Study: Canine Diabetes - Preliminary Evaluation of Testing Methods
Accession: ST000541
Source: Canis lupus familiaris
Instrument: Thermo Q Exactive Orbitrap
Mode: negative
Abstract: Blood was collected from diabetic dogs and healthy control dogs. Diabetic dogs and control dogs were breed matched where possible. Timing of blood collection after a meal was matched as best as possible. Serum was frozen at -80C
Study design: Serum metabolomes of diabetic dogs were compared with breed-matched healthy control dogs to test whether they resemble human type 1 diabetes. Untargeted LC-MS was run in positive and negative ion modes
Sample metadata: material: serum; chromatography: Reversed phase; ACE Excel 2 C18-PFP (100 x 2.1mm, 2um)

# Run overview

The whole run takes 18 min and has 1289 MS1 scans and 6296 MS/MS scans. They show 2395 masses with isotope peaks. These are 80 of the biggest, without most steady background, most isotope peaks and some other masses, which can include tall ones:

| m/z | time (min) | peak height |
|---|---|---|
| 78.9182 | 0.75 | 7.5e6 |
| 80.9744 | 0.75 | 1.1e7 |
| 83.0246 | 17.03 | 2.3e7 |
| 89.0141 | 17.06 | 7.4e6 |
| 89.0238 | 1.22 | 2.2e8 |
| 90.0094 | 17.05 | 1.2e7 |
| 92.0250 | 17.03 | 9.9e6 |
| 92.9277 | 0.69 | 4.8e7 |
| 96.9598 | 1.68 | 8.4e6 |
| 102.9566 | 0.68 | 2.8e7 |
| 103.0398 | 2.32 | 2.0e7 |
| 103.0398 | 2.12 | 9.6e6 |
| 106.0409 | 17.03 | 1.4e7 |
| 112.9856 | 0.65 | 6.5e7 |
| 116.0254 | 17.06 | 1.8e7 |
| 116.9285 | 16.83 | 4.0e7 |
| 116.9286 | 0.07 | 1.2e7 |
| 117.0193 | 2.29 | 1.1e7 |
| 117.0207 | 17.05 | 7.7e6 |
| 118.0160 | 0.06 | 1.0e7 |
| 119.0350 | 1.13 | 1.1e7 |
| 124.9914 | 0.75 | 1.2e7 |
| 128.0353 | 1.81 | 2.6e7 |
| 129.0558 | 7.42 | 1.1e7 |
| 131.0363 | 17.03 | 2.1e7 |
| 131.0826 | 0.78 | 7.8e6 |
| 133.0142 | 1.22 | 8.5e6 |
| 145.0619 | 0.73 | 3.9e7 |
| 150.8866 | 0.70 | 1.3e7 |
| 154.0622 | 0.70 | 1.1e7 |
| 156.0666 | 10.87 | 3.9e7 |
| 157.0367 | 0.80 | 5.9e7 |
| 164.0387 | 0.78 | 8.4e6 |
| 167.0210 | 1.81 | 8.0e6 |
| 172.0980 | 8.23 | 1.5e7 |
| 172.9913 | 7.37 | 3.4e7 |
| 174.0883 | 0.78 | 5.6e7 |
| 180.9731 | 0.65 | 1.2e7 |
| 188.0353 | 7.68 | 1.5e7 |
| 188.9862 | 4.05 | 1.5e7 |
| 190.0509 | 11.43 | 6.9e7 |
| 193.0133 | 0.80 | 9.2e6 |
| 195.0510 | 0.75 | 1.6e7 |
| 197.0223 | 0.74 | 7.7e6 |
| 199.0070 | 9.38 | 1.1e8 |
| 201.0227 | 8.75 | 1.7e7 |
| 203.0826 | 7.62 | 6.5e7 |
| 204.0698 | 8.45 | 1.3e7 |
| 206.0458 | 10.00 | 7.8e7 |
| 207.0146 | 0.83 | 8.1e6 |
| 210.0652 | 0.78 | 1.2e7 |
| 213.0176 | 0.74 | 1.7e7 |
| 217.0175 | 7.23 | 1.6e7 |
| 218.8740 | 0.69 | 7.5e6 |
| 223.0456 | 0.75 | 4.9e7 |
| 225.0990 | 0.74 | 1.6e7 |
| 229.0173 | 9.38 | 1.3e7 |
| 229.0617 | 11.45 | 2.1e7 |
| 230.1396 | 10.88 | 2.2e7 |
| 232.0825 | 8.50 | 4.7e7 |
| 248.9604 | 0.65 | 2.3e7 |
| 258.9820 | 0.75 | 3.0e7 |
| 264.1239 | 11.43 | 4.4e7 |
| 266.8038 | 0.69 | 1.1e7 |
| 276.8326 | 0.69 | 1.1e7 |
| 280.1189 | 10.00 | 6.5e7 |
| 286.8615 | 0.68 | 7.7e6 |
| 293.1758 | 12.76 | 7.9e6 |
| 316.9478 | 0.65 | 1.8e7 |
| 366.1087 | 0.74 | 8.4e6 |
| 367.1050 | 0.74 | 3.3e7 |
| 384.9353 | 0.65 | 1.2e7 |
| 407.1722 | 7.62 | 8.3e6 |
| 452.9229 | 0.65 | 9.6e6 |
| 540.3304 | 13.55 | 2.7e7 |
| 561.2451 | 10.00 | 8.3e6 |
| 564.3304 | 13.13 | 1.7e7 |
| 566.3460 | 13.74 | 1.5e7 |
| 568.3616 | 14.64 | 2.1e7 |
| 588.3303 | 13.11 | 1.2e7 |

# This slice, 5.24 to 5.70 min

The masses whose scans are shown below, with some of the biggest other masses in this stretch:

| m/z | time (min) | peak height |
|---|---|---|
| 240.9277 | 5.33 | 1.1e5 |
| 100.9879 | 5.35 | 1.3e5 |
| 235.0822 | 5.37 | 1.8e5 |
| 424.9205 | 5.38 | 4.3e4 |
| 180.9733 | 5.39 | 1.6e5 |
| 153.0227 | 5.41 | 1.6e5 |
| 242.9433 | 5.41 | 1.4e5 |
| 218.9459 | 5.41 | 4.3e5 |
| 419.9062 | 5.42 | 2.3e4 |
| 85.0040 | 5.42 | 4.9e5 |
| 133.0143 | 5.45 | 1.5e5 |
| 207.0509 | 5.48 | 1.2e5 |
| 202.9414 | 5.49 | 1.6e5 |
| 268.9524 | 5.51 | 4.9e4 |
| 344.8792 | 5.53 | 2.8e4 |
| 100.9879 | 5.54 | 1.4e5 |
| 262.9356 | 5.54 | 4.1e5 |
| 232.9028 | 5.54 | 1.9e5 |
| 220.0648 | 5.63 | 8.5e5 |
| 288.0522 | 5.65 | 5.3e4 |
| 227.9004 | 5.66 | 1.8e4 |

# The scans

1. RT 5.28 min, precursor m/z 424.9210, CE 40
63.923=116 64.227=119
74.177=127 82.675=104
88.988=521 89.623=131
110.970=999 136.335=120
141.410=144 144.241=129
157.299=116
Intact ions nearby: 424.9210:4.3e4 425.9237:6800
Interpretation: Reads as inorganic or metal-containing ion.

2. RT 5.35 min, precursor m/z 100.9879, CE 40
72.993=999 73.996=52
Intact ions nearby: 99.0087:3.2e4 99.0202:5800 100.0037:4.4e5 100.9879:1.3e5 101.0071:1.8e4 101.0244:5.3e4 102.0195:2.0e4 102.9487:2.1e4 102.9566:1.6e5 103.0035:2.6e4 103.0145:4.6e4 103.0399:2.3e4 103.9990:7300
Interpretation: C3HO4-; most likely C3H2O4 as [M-H]-. No structure assigned.
Candidates, with the chance of each: 4-hydroxyoxetane-2,3-dione, O=C1OC(O)C1=O as [M-H]-, p=0.13 | 2,3-Dioxopropanoic acid, O=CC(=O)C(=O)O as [M-H]-, p=0.09 | 2,5,6-trioxatricyclo[2.1.1.01,4]hexan-3-ol, OC1OC23OC12O3 as [M-H]-, p=0.06 | formyl 2-oxoacetate, O=COC(=O)C=O as [M-H]-, p=0.04 | Tartronic acid, O=C(O)C(O)C(=O)O as [M-H-H2O]-, p=0.03 | other, p=0.65

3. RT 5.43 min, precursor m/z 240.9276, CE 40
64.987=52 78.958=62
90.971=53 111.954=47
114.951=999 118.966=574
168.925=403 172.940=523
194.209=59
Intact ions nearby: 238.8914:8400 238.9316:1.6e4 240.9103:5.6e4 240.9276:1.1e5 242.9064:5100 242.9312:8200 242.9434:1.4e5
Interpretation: Reads as inorganic or metal-containing ion.

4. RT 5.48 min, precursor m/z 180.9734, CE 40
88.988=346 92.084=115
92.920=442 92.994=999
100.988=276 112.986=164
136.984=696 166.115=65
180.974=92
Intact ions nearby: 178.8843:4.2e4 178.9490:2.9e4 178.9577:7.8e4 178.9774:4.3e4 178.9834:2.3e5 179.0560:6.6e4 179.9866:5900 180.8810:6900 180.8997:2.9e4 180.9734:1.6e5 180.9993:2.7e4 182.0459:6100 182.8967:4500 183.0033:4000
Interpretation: Reads as inorganic or metal-containing ion.

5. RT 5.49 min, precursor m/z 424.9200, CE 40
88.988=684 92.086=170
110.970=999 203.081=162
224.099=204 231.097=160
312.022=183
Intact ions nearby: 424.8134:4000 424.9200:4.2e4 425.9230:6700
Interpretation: Reads as inorganic or metal-containing ion.

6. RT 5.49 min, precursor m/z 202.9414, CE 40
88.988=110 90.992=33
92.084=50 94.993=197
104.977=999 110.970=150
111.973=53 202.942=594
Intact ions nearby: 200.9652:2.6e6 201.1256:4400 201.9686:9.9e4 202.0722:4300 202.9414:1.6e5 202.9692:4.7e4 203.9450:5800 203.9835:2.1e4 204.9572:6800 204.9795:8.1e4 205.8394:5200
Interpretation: Reads as inorganic or metal-containing ion.

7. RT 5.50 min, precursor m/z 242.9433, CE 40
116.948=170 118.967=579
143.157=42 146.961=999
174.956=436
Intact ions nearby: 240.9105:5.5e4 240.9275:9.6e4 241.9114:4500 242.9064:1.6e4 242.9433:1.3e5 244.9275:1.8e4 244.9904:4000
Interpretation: Reads as inorganic or metal-containing ion.

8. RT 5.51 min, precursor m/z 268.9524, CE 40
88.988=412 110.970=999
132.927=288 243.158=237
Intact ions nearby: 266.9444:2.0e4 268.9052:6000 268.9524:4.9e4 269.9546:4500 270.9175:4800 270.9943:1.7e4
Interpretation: Reads as inorganic or metal-containing ion.

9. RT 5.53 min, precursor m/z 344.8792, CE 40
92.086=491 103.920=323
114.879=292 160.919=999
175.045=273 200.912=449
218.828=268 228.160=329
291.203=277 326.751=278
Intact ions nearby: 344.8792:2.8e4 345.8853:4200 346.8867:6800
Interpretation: Reads as inorganic or metal-containing ion.

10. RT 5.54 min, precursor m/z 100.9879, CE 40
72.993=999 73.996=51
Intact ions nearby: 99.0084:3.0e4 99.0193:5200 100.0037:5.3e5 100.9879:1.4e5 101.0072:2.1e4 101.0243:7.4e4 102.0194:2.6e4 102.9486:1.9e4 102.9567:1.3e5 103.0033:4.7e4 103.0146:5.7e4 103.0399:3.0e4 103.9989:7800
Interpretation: C3HO4-; most likely C3H2O4 as [M-H]-. No structure assigned.
Candidates, with the chance of each: 4-hydroxyoxetane-2,3-dione, O=C1OC(O)C1=O as [M-H]-, p=0.13 | 2,3-Dioxopropanoic acid, O=CC(=O)C(=O)O as [M-H]-, p=0.09 | 2,5,6-trioxatricyclo[2.1.1.01,4]hexan-3-ol, OC1OC23OC12O3 as [M-H]-, p=0.06 | formyl 2-oxoacetate, O=COC(=O)C=O as [M-H]-, p=0.04 | Tartronic acid, O=C(O)C(O)C(=O)O as [M-H-H2O]-, p=0.03 | other, p=0.65

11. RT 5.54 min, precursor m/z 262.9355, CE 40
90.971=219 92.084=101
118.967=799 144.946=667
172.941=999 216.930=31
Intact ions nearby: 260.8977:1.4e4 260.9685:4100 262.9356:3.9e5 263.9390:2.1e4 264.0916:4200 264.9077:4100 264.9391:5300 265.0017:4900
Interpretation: Reads as inorganic or metal-containing ion.

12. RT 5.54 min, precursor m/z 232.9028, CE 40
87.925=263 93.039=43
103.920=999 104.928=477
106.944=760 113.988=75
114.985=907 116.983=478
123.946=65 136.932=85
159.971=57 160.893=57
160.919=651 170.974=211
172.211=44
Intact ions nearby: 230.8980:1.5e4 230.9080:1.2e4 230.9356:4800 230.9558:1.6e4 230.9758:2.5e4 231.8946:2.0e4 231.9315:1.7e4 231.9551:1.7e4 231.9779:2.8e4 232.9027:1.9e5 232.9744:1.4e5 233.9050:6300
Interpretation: Reads as inorganic or metal-containing ion.

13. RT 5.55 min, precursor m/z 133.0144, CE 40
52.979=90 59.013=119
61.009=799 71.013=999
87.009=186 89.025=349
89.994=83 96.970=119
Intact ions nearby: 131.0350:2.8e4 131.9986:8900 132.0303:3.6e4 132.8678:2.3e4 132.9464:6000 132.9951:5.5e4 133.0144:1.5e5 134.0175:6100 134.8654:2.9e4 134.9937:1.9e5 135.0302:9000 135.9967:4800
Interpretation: The ion is C4H5O5-.

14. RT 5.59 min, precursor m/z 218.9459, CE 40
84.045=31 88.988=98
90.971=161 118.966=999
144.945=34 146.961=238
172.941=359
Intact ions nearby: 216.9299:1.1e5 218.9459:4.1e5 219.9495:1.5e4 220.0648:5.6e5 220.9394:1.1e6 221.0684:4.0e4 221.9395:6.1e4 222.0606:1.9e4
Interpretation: Reads as inorganic or metal-containing ion.

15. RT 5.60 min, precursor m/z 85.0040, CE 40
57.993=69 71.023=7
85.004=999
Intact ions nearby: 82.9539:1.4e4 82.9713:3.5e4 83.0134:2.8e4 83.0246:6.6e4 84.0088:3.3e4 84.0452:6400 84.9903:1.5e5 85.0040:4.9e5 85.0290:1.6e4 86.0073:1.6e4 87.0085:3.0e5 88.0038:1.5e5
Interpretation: C2HN2O2-; most likely C2H2N2O2 as [M-H]-. No structure assigned.

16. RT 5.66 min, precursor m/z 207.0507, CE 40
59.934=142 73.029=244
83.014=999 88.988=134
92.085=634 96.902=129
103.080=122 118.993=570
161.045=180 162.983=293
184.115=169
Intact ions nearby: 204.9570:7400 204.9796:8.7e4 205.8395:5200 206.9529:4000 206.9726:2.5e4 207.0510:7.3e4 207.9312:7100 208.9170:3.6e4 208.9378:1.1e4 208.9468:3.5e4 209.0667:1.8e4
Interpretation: Losses from the precursor: CH2O2 to 161.045. The ion is C7H11O7-. Much of the strong signal is not assigned to this ion.

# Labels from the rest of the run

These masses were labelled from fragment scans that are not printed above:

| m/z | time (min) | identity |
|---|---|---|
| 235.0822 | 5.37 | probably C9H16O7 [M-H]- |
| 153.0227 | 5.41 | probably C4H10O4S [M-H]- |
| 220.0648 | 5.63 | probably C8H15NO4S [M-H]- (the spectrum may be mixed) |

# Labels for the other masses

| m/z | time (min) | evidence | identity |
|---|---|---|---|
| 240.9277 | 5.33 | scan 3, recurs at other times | probably an inorganic or metal-containing ion (perhaps background, or a peak's tail) |
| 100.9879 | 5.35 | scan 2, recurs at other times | probably C3H2O4 [M-H]- (perhaps background, or a peak's tail) |
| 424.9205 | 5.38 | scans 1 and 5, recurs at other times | probably an inorganic or metal-containing ion (perhaps background, or a peak's tail) |
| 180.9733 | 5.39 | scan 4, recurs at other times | probably an inorganic or metal-containing ion (perhaps background, or a peak's tail) |
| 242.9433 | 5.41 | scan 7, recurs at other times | probably an inorganic or metal-containing ion (perhaps background, or a peak's tail) |
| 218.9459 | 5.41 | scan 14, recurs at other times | probably an inorganic or metal-containing ion (perhaps background, or a peak's tail) |
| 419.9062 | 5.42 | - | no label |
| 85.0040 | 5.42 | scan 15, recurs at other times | probably C2H2N2O2 [M-H]- (perhaps background, or a peak's tail) |
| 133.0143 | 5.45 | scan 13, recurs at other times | C4H5O5- (perhaps background, or a peak's tail) |
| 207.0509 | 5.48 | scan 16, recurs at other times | probably C7H11O7- (the spectrum may be mixed) (perhaps background, or a peak's tail) |
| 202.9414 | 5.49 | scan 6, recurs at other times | probably an inorganic or metal-containing ion (perhaps background, or a peak's tail) |
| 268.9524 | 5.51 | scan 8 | probably an inorganic or metal-containing ion |
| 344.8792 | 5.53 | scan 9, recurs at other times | probably an inorganic or metal-containing ion (perhaps background, or a peak's tail) |
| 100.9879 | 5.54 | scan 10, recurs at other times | probably C3H2O4 [M-H]- (perhaps background, or a peak's tail) |
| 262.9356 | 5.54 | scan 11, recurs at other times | probably an inorganic or metal-containing ion (perhaps background, or a peak's tail) |
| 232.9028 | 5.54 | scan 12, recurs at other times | probably an inorganic or metal-containing ion (perhaps background, or a peak's tail) |
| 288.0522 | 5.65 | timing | probably [M-H+HCOONa]- of the molecule that gives 220.0648 (C8H15NO4S) |
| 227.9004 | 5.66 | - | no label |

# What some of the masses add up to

- At 5.63 min, 2 masses probably come from one molecule, C8H15NO4S: 220.0648 [M-H]- and 288.0522 [M-H+HCOONa]-.